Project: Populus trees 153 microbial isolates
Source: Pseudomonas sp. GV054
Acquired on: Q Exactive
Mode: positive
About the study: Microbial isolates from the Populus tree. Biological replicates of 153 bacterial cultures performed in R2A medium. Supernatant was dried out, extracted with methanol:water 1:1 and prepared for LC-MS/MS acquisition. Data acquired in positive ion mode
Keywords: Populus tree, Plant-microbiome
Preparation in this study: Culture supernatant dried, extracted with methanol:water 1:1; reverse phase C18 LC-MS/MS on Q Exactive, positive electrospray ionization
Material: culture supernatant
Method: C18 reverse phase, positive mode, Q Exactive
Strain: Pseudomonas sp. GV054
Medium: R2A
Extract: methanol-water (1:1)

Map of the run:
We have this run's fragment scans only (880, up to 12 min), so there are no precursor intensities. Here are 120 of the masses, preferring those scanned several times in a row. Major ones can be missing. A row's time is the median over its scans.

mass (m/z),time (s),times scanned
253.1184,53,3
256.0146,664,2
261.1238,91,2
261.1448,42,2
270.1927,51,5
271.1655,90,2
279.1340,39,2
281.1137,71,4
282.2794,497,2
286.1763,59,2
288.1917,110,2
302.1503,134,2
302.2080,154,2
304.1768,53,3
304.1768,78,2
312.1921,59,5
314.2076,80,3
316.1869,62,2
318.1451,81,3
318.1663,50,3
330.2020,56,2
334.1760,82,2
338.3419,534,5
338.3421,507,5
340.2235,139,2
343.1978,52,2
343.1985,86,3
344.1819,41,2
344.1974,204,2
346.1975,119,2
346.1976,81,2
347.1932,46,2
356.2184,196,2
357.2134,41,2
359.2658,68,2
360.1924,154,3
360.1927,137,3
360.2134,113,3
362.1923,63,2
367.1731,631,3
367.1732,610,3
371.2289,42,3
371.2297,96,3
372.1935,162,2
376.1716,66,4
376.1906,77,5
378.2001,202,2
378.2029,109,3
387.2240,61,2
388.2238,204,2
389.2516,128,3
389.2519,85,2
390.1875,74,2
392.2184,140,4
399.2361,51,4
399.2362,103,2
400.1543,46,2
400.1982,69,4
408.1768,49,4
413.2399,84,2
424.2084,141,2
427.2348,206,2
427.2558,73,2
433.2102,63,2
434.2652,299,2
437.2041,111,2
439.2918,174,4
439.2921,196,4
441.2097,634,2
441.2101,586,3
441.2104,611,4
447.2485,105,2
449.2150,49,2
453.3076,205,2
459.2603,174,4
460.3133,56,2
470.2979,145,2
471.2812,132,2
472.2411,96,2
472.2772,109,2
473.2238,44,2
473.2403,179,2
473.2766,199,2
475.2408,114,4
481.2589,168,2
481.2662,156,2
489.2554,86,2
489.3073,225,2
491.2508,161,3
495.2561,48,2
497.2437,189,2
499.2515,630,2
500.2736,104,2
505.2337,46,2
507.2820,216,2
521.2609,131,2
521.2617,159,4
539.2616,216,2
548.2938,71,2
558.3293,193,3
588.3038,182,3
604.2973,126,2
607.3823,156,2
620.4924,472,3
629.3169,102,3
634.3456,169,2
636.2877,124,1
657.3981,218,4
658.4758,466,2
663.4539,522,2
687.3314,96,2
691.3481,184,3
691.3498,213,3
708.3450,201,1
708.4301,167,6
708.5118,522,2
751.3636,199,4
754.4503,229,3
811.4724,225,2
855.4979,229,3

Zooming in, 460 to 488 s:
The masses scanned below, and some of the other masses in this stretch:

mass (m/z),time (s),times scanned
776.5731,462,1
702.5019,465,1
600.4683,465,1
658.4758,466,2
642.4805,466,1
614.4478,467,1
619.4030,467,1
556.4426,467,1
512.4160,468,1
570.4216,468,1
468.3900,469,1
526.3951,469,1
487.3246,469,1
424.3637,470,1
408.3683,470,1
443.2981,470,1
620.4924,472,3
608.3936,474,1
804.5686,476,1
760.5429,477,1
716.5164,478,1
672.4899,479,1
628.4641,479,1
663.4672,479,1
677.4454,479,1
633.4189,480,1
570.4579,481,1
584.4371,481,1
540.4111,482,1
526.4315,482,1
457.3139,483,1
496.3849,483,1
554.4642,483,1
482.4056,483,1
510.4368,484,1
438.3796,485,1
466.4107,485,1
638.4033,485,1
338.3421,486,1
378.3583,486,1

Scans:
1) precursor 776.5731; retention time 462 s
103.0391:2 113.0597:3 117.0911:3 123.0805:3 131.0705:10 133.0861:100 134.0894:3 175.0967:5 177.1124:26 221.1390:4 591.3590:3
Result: Tentative composition C38H82NO14+. Confidence 0.67.
Ranked candidates for C38H78O14 [M+NH4]+: CCCCCCCCCCCCOCCOCCOCCOCCOCCOCCOCCOCCOCCOCCOCCOCCOCCO (0.33) | none of these (0.67)
Peak assignments: 131.0705: C6H11O3+ | 133.0861: C6H13O3+ | 175.0967: C8H15O4+ | 177.1124: C8H17O4+ | 221.1390: C10H21O5+

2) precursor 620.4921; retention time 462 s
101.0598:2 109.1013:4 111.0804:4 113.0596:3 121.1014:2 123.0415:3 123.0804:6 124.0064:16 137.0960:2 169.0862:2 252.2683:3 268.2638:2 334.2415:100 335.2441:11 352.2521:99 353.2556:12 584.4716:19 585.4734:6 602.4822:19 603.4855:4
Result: C34H70NO6S+; most likely C34H69NO6S as [M+H]+. No structure assigned. Confidence 0.95. Likely class: Fatty Acyls.
Ranked candidates for C34H69NO6S [M+H]+: Sulfobacin A, CC(C)CCCCCCCCCCCC(O)CC(=O)NC(CS(=O)(=O)O)C(O)CCCCCCCCCCCC(C)C (0.41) | CCCCCCCCCCCCCCCC(O)C(=O)NC(CS(=O)(=O)O)C(O)CCCCCCCCCCCCCC (0.08) | none of these (0.51)
Peak assignments: 123.0804: C8H11O+ | 124.0064: C2H6NO3S+ | 334.2415: C17H36NO3S+ | 352.2521: C17H38NO4S+ | 584.4716: C34H66NO4S+ loss of 2 H2O | 602.4822: C34H68NO5S+ loss of H2O

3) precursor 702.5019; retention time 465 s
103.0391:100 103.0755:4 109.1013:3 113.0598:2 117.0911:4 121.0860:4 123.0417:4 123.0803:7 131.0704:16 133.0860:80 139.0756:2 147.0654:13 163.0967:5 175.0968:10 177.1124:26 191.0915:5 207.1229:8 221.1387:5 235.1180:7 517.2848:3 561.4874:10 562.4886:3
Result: C34H72NO13+; most likely C34H68O13 as [M+NH4]+. No structure assigned. Confidence 0.98. Likely class: Carboxylic acids and derivatives.
Ranked candidates for C34H68O13 [M+NH4]+: CCCCCCCCOCCOCCOCCOCCOCCOCCOCCOCCOCCOCCOCC(=O)OC(C)(C)C (0.19) | CCCCCCCCCCCCOCCOCCOCCOCCOCCOCCOCCOCCOCCOCCOCC(=O)O (0.10) | CCCCCCCCCCCCOC(=O)COCCOCCOCCOCCOCCOCCOCCOCCOCCOCCO (in silico) (0.03) | none of these (0.68)
Peak assignments: 103.0391: C4H7O3+ | 103.0755: C5H11O2+ | 123.0803: C8H11O+ | 131.0704: C6H11O3+ | 133.0860: C6H13O3+ | 147.0654: C6H11O4+ | 163.0967: C7H15O4+ | 175.0968: C8H15O4+ | 177.1124: C8H17O4+ | 191.0915: C8H15O5+ | 207.1229: C9H19O5+ | 221.1387: C10H21O5+ | 235.1180: C10H19O6+

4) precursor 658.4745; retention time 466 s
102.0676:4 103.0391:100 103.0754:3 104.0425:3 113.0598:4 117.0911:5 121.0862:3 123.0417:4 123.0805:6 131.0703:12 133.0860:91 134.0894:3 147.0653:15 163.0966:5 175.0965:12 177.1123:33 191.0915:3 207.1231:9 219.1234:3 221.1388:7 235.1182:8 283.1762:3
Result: C32H68NO12+; most likely C32H64O12 as [M+NH4]+. No structure assigned. Confidence 0.98. Likely class: Carboxylic acids and derivatives.
Ranked candidates for C32H64O12 [M+NH4]+: CCCCCCCCCCCCOCCOCCOCCOCCOCCOCCOCCOCCOCCOCC(=O)O (0.16) | CCCCCCCCOCCOCCOCCOCCOCCOCCOCCOCCOCCOCC(=O)OC(C)(C)C (0.13) | CCCCCCCCCCCCOC(=O)COCCOCCOCCOCCOCCOCCOCCOCCOCCO (in silico) (0.04) | none of these (0.67)
Peak assignments: 103.0391: C4H7O3+ | 117.0911: C6H13O2+ | 123.0805: C8H11O+ | 131.0703: C6H11O3+ | 133.0860: C6H13O3+ | 147.0653: C6H11O4+ | 163.0966: C7H15O4+ | 175.0965: C8H15O4+ | 177.1123: C8H17O4+ | 207.1231: C9H19O5+ | 221.1388: C10H21O5+ | 235.1182: C10H19O6+

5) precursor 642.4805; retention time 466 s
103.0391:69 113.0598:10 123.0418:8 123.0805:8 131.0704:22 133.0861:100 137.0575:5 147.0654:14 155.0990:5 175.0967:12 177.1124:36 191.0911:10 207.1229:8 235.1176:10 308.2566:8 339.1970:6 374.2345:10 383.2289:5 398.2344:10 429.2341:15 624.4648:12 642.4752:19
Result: C32H68NO11+; most likely C32H64O11 as [M+NH4]+. No structure assigned. Confidence 0.92. Likely class: Carboxylic acids and derivatives.
Ranked candidates for C32H64O11 [M+NH4]+: CCCCCCCCCCCCCCOCCOCCOCCOCCOCCOCCOCCOCCOCC(=O)O (0.07) | CCCCCCCCCCOCCOCCOCCOCCOCCOCCOCCOCCOCC(=O)OC(C)(C)C (0.05) | none of these (0.88)
Peak assignments: 103.0391: C4H7O3+ | 113.0598: C6H9O2+ | 123.0805: C8H11O+ | 131.0704: C6H11O3+ | 133.0861: C6H13O3+ | 147.0654: C6H11O4+ | 175.0967: C8H15O4+ | 177.1124: C8H17O4+ | 191.0911: C8H15O5+ | 207.1229: C9H19O5+ | 235.1176: C10H19O6+ | 339.1970: C22H27O3+ | 383.2289: C17H35O9+ | 429.2341: C18H37O11+ | 642.4752: C32H68NO11+ precursor

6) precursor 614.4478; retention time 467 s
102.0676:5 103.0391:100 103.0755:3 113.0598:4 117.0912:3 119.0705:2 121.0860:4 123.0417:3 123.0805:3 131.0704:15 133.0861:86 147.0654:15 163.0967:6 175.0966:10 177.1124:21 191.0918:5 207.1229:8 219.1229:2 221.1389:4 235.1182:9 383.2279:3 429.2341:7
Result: C30H64NO11+; most likely C30H60O11 as [M+NH4]+. No structure assigned. Confidence 0.99. Likely class: Carboxylic acids and derivatives.
Ranked candidates for C30H60O11 [M+NH4]+: CCCCCCCCCCCCOCCOCCOCCOCCOCCOCCOCCOCCOCC(=O)O (0.23) | CCCCCCCCOCCOCCOCCOCCOCCOCCOCCOCCOCC(=O)OC(C)(C)C (0.19) | none of these (0.58)
Peak assignments: 103.0391: C4H7O3+ | 121.0860: C5H13O3+ | 131.0704: C6H11O3+ | 133.0861: C6H13O3+ | 147.0654: C6H11O4+ | 163.0967: C7H15O4+ | 175.0966: C8H15O4+ | 177.1124: C8H17O4+ | 191.0918: C8H15O5+ | 207.1229: C9H19O5+ | 221.1389: C10H21O5+ | 235.1182: C10H19O6+ | 429.2341: C18H37O11+ loss of C12H27N

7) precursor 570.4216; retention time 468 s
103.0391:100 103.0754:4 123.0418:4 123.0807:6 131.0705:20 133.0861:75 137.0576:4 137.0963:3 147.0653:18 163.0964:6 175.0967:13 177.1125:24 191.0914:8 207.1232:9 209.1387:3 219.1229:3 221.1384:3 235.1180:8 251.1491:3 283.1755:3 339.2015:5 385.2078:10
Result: C28H60NO10+; most likely C28H56O10 as [M+NH4]+. No structure assigned. Confidence 0.99.
Ranked candidates for C28H56O10 [M+NH4]+: CCCCCCCCOCCOCCOCCOCCOCCOCCOCCOCC(=O)OC(C)(C)C (0.06) | CCCCCCCCCCCCOCCOCCOCCOCCOCCOCCOCCOCC(=O)O (0.06) | CCCCCCCCCCCCOC(=O)COCCOCCOCCOCCOCCOCCOCCO (in silico) (0.03) | none of these (0.85)
Peak assignments: 103.0391: C4H7O3+ | 103.0754: C5H11O2+ | 123.0807: C8H11O+ | 131.0705: C6H11O3+ | 133.0861: C6H13O3+ | 147.0653: C6H11O4+ | 163.0964: C7H15O4+ | 175.0967: C8H15O4+ | 177.1125: C8H17O4+ | 191.0914: C8H15O5+ | 207.1232: C9H19O5+ | 235.1180: C10H19O6+ | 339.2015: C15H31O8+ | 385.2078: C16H33O10+ loss of C12H27N

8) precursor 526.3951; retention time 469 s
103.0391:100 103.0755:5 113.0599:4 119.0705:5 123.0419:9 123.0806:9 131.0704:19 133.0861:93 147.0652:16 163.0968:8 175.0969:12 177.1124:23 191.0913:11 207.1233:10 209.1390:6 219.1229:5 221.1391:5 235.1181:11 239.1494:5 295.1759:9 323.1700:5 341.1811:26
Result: C26H56NO9+; most likely C26H52O9 as [M+NH4]+. No structure assigned. Confidence 0.99. Likely class: Carboxylic acids and derivatives.
Peak assignments: 103.0391: C4H7O3+ | 103.0755: C5H11O2+ | 113.0599: C6H9O2+ | 119.0705: C5H11O3+ | 123.0806: C8H11O+ | 131.0704: C6H11O3+ | 133.0861: C6H13O3+ | 147.0652: C6H11O4+ | 163.0968: C7H15O4+ | 175.0969: C8H15O4+ | 177.1124: C8H17O4+ | 191.0913: C8H15O5+ | 207.1233: C9H19O5+ | 209.1390: C9H21O5+ | 219.1229: C10H19O5+ | 221.1391: C10H21O5+ | 235.1181: C10H19O6+ | 239.1494: C10H23O6+ | 295.1759: C13H27O7+ | 341.1811: C14H29O9+ loss of C12H27N

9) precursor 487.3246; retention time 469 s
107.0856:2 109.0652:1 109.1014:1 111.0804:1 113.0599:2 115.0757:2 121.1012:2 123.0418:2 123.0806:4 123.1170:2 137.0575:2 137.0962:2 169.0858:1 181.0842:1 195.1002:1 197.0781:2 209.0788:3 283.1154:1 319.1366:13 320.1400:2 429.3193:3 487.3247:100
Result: C24H48NaO8+; most likely C24H48O8 as [M+Na]+. No structure assigned. Confidence 0.82.
Ranked candidates for C24H48O8 [M+Na]+: 3,6,9,12,15,18-Hexaoxatriacontanoic acid, CCCCCCCCCCCCOCCOCCOCCOCCOCCOCC(=O)O (0.17) | none of these (0.83)
Peak assignments: 107.0856: C8H11+ | 109.0652: C7H9O+ | 109.1014: C8H13+ | 111.0804: C7H11O+ | 113.0599: C6H9O2+ | 115.0757: C6H11O2+ | 121.1012: C9H13+ | 123.0418: C5H8NaO2+ | 123.0806: C8H11O+ | 123.1170: C9H15+ | 137.0575: C6H10NaO2+ | 137.0962: C9H13O+ | 169.0858: C9H13O3+ | 181.0842: C8H14NaO3+ | 195.1002: C9H16NaO3+ | 197.0781: C8H14NaO4+ | 319.1366: C12H24NaO8+ loss of C12H24 | 429.3193: C22H46NaO6+ loss of C2H2O2 | 487.3247: C24H48NaO8+ precursor

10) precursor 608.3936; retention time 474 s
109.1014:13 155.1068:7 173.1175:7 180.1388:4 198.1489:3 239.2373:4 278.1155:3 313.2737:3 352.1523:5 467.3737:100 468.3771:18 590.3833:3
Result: Composition C30H59NO9P+; not identified further. Confidence 1.00. Likely class: Glycerophospholipids.
Peak assignments: 109.1014: C8H13+ | 155.1068: C9H15O2+ | 173.1175: C9H17O3+ | 352.1523: C14H27NO7P+ | 467.3737: C28H51O5+ loss of C2H8NO4P

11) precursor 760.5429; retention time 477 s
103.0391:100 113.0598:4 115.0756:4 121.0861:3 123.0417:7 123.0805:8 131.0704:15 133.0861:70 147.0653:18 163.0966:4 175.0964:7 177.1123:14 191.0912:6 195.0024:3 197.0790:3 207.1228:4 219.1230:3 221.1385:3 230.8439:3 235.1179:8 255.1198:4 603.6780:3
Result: C37H78NO14+; most likely C37H74O14 as [M+NH4]+. No structure assigned. Confidence 0.91. Likely class: Carboxylic acids and derivatives.
Ranked candidates for C37H74O14 [M+NH4]+: CCCCCCCCCCCCCOCCOCCOCCOCCOCCOCCOCCOCCOCCOCCOCCOCC(=O)O (0.18) | CCCCCCCCCCCCCOC(=O)COCCOCCOCCOCCOCCOCCOCCOCCOCCOCCOCCO (in silico) (0.03) | none of these (0.79)
Peak assignments: 103.0391: C4H7O3+ | 115.0756: C6H11O2+ | 123.0805: C8H11O+ | 131.0704: C6H11O3+ | 133.0861: C6H13O3+ | 147.0653: C6H11O4+ | 163.0966: C7H15O4+ | 175.0964: C8H15O4+ | 177.1123: C8H17O4+ | 191.0912: C8H15O5+ | 235.1179: C10H19O6+

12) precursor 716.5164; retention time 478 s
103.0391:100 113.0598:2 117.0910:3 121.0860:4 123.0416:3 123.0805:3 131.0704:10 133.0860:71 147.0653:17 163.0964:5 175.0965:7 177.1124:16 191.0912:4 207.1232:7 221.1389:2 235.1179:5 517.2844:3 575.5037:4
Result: C35H74NO13+; most likely C35H70O13 as [M+NH4]+. No structure assigned. Confidence 0.87. Likely class: Carboxylic acids and derivatives.
Ranked candidates for C35H70O13 [M+NH4]+: CCCCCCCCCCCCCOCCOCCOCCOCCOCCOCCOCCOCCOCCOCCOCC(=O)O (0.34) | CCCCCCCCCCCCCOC(=O)COCCOCCOCCOCCOCCOCCOCCOCCOCCOCCO (in silico) (0.04) | CCCCCCCCCOCCOCCOCCOCCOCCOCCOCCOCCOCCOCCOCC(=O)OC(C)(C)C (in silico) (0.03) | none of these (0.59)
Peak assignments: 103.0391: C4H7O3+ | 121.0860: C5H13O3+ | 131.0704: C6H11O3+ | 133.0860: C6H13O3+ | 147.0653: C6H11O4+ | 163.0964: C7H15O4+ | 175.0965: C8H15O4+ | 177.1124: C8H17O4+ | 191.0912: C8H15O5+ | 207.1232: C9H19O5+ | 235.1179: C10H19O6+

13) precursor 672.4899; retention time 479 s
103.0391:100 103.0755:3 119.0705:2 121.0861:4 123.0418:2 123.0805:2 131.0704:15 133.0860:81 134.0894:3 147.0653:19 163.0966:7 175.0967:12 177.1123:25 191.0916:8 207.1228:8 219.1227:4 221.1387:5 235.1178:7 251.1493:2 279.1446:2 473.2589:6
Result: C33H70NO12+; most likely C33H66O12 as [M+NH4]+. No structure assigned. Confidence 0.99. Likely class: Carboxylic acids and derivatives.
Ranked candidates for C33H66O12 [M+NH4]+: CCCCCCCCCCCCCOCCOCCOCCOCCOCCOCCOCCOCCOCCOCC(=O)O (0.34) | CCCCCCCCCCCCCOC(=O)COCCOCCOCCOCCOCCOCCOCCOCCOCCO (in silico) (0.04) | none of these (0.62)
Peak assignments: 103.0391: C4H7O3+ | 121.0861: C5H13O3+ | 131.0704: C6H11O3+ | 133.0860: C6H13O3+ | 147.0653: C6H11O4+ | 163.0966: C7H15O4+ | 175.0967: C8H15O4+ | 177.1123: C8H17O4+ | 191.0916: C8H15O5+ | 207.1228: C9H19O5+ | 219.1227: C10H19O5+ | 221.1387: C10H21O5+ | 235.1178: C10H19O6+ | 473.2589: C20H41O12+ loss of C13H29N

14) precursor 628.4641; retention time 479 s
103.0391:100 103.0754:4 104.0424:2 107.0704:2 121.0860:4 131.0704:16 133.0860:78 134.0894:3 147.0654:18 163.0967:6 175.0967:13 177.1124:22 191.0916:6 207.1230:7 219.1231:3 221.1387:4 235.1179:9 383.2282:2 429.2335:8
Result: C31H66NO11+; most likely C31H62O11 as [M+NH4]+. No structure assigned. Confidence 0.96. Likely class: Carboxylic acids and derivatives.
Ranked candidates for C31H62O11 [M+NH4]+: CCCCCCCCCCCCCOCCOCCOCCOCCOCCOCCOCCOCCOCC(=O)O (0.19) | none of these (0.81)
Peak assignments: 103.0391: C4H7O3+ | 131.0704: C6H11O3+ | 133.0860: C6H13O3+ | 147.0654: C6H11O4+ | 163.0967: C7H15O4+ | 175.0967: C8H15O4+ | 177.1124: C8H17O4+ | 191.0916: C8H15O5+ | 207.1230: C9H19O5+ | 235.1179: C10H19O6+ | 429.2335: C18H37O11+ loss of C13H29N

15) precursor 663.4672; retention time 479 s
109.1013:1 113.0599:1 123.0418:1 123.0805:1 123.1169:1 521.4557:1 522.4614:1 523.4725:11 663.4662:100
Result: Tentative composition C33H68NaO11+. Another ion of the same compound would help confirm this.

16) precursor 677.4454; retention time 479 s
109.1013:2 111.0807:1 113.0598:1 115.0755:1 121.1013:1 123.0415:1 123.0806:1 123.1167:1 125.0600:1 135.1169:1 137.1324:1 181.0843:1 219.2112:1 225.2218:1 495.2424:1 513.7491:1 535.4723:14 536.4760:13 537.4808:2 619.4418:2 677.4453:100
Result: Comes out with scan 13, and the two masses fit one molecule, C33H66O12, as [M+NH4]+ there and [M+Na]+ here. That would make the ion C33H66NaO12+.
Peak assignments: 109.1013: C8H13+ | 111.0807: C7H11O+ | 121.1013: C9H13+ | 123.0415: C5H8NaO2+ | 123.0806: C8H11O+ | 123.1167: C9H15+ | 135.1169: C10H15+ | 181.0843: C8H14NaO3+ | 225.2218: C15H29O+ | 495.2424: C20H40NaO12+ loss of C13H26 | 677.4453: C33H66NaO12+ precursor

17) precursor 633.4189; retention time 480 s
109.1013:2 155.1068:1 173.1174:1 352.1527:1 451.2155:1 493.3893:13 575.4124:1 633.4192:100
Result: Appears at about the same time as scan 14, and together they fit one molecule, C31H62O11, as [M+NH4]+ there and [M+Na]+ here. That would make the ion C31H62NaO11+.
Peak assignments: 109.1013: C8H13+ | 155.1068: C9H15O2+ | 173.1174: C9H17O3+ | 451.2155: C18H36NaO11+ loss of C13H26 | 493.3893: C30H53O5+ | 575.4124: C29H60NaO9+ loss of C2H2O2 | 633.4192: C31H62NaO11+ precursor

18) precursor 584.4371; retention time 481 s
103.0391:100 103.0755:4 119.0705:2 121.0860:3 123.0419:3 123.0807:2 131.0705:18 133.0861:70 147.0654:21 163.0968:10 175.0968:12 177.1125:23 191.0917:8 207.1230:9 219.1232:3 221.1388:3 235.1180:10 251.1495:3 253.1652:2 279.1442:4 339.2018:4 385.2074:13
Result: C29H62NO10+; most likely C29H58O10 as [M+NH4]+. No structure assigned. Confidence 0.99. Likely class: Carboxylic acids and derivatives.
Ranked candidates for C29H58O10 [M+NH4]+: CCCCCCCCCCCCCOCCOCCOCCOCCOCCOCCOCCOCC(=O)O (0.21) | none of these (0.79)
Peak assignments: 103.0391: C4H7O3+ | 103.0755: C5H11O2+ | 131.0705: C6H11O3+ | 133.0861: C6H13O3+ | 147.0654: C6H11O4+ | 163.0968: C7H15O4+ | 175.0968: C8H15O4+ | 177.1125: C8H17O4+ | 191.0917: C8H15O5+ | 207.1230: C9H19O5+ | 235.1180: C10H19O6+ | 339.2018: C15H31O8+ | 385.2074: C16H33O10+ loss of C13H29N

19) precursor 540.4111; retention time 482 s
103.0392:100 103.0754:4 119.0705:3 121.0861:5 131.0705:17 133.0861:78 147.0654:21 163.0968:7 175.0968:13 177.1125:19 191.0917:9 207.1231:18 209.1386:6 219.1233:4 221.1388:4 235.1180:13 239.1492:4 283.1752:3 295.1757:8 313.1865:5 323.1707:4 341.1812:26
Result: C27H58NO9+; most likely C27H54O9 as [M+NH4]+. No structure assigned. Confidence 0.99. Likely class: Carboxylic acids and derivatives.
Peak assignments: 103.0392: C4H7O3+ | 121.0861: C5H13O3+ | 131.0705: C6H11O3+ | 133.0861: C6H13O3+ | 147.0654: C6H11O4+ | 163.0968: C7H15O4+ | 175.0968: C8H15O4+ | 177.1125: C8H17O4+ | 191.0917: C8H15O5+ | 207.1231: C9H19O5+ | 209.1386: C9H21O5+ | 219.1233: C10H19O5+ | 235.1180: C10H19O6+ | 295.1757: C13H27O7+ | 313.1865: C13H29O8+ | 341.1812: C14H29O9+ loss of C13H29N

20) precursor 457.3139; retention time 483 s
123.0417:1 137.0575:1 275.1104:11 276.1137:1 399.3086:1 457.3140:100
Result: C23H46NaO7+; most likely C23H46O7 as [M+Na]+. No structure assigned. Confidence 0.98.
Ranked candidates for C23H46O7 [M+Na]+: CCCCCCCCCCCCCOCCOCCOCCOCCOCC(=O)O (0.26) | none of these (0.74)
Peak assignments: 123.0417: C5H8NaO2+ | 137.0575: C6H10NaO2+ | 275.1104: C10H20NaO7+ loss of C13H26 | 399.3086: C21H44NaO5+ loss of C2H2O2 | 457.3140: C23H46NaO7+ precursor

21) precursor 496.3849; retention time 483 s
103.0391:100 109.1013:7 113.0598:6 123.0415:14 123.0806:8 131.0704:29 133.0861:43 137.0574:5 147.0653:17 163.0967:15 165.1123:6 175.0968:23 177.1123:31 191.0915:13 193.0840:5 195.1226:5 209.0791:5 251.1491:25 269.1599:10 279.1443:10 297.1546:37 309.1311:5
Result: C25H54NO8+; most likely C25H50O8 as [M+NH4]+. No structure assigned. Confidence 0.90. Likely class: Carboxylic acids and derivatives.
Peak assignments: 103.0391: C4H7O3+ | 109.1013: C8H13+ | 113.0598: C6H9O2+ | 123.0806: C8H11O+ | 131.0704: C6H11O3+ | 133.0861: C6H13O3+ | 147.0653: C6H11O4+ | 163.0967: C7H15O4+ | 165.1123: C7H17O4+ | 175.0968: C8H15O4+ | 177.1123: C8H17O4+ | 191.0915: C8H15O5+ | 195.1226: C8H19O5+ | 251.1491: C11H23O6+ | 269.1599: C11H25O7+ | 297.1546: C12H25O8+ loss of C13H29N

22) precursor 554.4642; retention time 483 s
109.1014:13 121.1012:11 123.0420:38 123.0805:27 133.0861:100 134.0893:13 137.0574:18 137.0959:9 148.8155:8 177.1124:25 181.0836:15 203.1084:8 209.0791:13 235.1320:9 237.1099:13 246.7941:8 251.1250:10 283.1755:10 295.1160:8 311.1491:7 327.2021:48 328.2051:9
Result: Fragments with one fitting formula: 133.0861 C6H13O3+, 123.0805 C8H11O+, 121.1012 C9H13+, 109.1014 C8H13+. Often a marker: 133.0861 (polyethylene glycol unit); isomers are possible.

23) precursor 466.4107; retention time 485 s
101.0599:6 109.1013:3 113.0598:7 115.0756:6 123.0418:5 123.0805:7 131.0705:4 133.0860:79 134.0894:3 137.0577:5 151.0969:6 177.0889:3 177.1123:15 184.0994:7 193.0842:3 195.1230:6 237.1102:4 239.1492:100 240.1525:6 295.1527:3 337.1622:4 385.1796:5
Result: Tentative composition C25H56NO6+. Confidence 0.57.
Ranked candidates for C25H52O6 [M+NH4]+: CCCCCCCCCCCCCCCOCCOCCOCCOCCOCCO (0.22) | CCCCCCCCCCCCCC(C)OCCOCCOCCOCCOCCO (in silico) (0.03) | none of these (0.75)
Peak assignments: 101.0599: C5H9O2+ | 113.0598: C6H9O2+ | 115.0756: C6H11O2+ | 123.0805: C8H11O+ | 151.0969: C6H15O4+ | 195.1230: C8H19O5+ | 239.1492: C10H23O6+

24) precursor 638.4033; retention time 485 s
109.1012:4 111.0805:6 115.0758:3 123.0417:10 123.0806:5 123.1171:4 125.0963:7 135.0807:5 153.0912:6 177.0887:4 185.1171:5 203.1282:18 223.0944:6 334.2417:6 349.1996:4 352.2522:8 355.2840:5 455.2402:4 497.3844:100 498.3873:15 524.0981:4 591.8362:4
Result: Neutral losses: C2H8NO4P to 497.3844. Fragments with one fitting formula: 135.0807 C9H11O+, 125.0963 C8H13O+, 123.0806 C8H11O+, 111.0805 C7H11O+.

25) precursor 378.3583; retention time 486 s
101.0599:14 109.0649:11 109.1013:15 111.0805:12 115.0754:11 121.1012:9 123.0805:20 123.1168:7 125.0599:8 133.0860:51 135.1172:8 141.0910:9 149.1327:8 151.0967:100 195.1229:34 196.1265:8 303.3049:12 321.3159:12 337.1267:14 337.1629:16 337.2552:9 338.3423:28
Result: [M+NH4]+ of C21H44O4; a weak lead is 2-[2-(2-pentadecoxyethoxy)ethoxy]ethanol, CCCCCCCCCCCCCCCOCCOCCOCCO or something close to it. Confidence 0.54.
Peak assignments: 101.0599: C5H9O2+ | 109.0649: C7H9O+ | 109.1013: C8H13+ | 111.0805: C7H11O+ | 115.0754: C6H11O2+ | 121.1012: C9H13+ | 123.0805: C8H11O+ | 123.1168: C9H15+ | 135.1172: C10H15+ | 141.0910: C8H13O2+ | 149.1327: C11H17+ | 151.0967: C6H15O4+

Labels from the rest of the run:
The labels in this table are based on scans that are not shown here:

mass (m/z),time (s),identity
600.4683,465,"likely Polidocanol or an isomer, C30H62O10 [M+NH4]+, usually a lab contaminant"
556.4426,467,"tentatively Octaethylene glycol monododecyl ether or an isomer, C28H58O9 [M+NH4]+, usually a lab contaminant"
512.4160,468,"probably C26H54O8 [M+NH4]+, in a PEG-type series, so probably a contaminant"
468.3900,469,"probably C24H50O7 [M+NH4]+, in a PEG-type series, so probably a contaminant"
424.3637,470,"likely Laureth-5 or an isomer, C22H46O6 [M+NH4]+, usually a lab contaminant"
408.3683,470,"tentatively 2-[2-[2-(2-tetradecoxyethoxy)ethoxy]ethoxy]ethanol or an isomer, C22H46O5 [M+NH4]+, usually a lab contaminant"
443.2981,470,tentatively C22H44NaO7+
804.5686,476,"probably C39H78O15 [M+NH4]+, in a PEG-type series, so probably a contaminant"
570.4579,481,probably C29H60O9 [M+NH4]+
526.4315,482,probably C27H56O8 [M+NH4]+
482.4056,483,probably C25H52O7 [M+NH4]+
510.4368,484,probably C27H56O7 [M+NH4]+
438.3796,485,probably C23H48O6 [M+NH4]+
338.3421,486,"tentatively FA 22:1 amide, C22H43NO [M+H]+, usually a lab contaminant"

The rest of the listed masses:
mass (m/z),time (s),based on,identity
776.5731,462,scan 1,tentatively C38H82NO14+
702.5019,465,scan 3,"probably C34H68O13 [M+NH4]+, in a PEG-type series, so probably a contaminant"
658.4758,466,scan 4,"probably C32H64O12 [M+NH4]+, in a PEG-type series, so probably a contaminant"
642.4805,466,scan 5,probably C32H64O11 [M+NH4]+
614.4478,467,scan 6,"probably C30H60O11 [M+NH4]+, in a PEG-type series, so probably a contaminant"
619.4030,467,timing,"probably [M+Na]+ of the molecule that gives 614.4478 (C30H60O11), in a PEG-type series, so probably a contaminant"
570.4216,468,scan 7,"probably C28H56O10 [M+NH4]+, in a PEG-type series, so probably a contaminant"
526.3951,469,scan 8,"probably C26H52O9 [M+NH4]+, in a PEG-type series, so probably a contaminant"
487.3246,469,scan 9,probably C24H48O8 [M+Na]+
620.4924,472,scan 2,probably C34H69NO6S [M+H]+
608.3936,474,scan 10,C30H59NO9P+
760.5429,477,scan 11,"probably C37H74O14 [M+NH4]+, in a PEG-type series, so probably a contaminant"
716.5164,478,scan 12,"probably C35H70O13 [M+NH4]+, in a PEG-type series, so probably a contaminant"
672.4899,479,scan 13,"probably C33H66O12 [M+NH4]+, in a PEG-type series, so probably a contaminant"
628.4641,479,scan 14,"probably C31H62O11 [M+NH4]+, in a PEG-type series, so probably a contaminant"
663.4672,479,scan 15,tentatively C33H68NaO11+
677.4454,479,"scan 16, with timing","probably [M+Na]+ of the molecule that gives 672.4899 (C33H66O12), in a PEG-type series, so probably a contaminant"
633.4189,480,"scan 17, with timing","probably [M+Na]+ of the molecule that gives 628.4641 (C31H62O11), in a PEG-type series, so probably a contaminant"
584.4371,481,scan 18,"probably C29H58O10 [M+NH4]+, in a PEG-type series, so probably a contaminant"
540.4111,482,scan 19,"probably C27H54O9 [M+NH4]+, in a PEG-type series, so probably a contaminant"
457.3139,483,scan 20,probably C23H46O7 [M+Na]+
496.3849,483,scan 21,"probably C25H50O8 [M+NH4]+, in a PEG-type series, so probably a contaminant"
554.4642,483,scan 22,unknown
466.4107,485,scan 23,tentatively C25H56NO6+
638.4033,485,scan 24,unknown
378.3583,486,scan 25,"tentatively 2-[2-(2-pentadecoxyethoxy)ethoxy]ethanol or an isomer, C21H44O4 [M+NH4]+, usually a lab contaminant"

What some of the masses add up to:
- At 467 s, 2 masses probably come from one molecule, C30H60O11, in a PEG-type series, so probably a contaminant: 614.4478 [M+NH4]+ and 619.4030 [M+Na]+.
- At 479 s, 2 masses probably come from one molecule, C33H66O12, in a PEG-type series, so probably a contaminant: 672.4899 [M+NH4]+ and 677.4454 [M+Na]+.
- At 479 s, 2 masses probably come from one molecule, C31H62O11, in a PEG-type series, so probably a contaminant: 628.4641 [M+NH4]+ and 633.4189 [M+Na]+.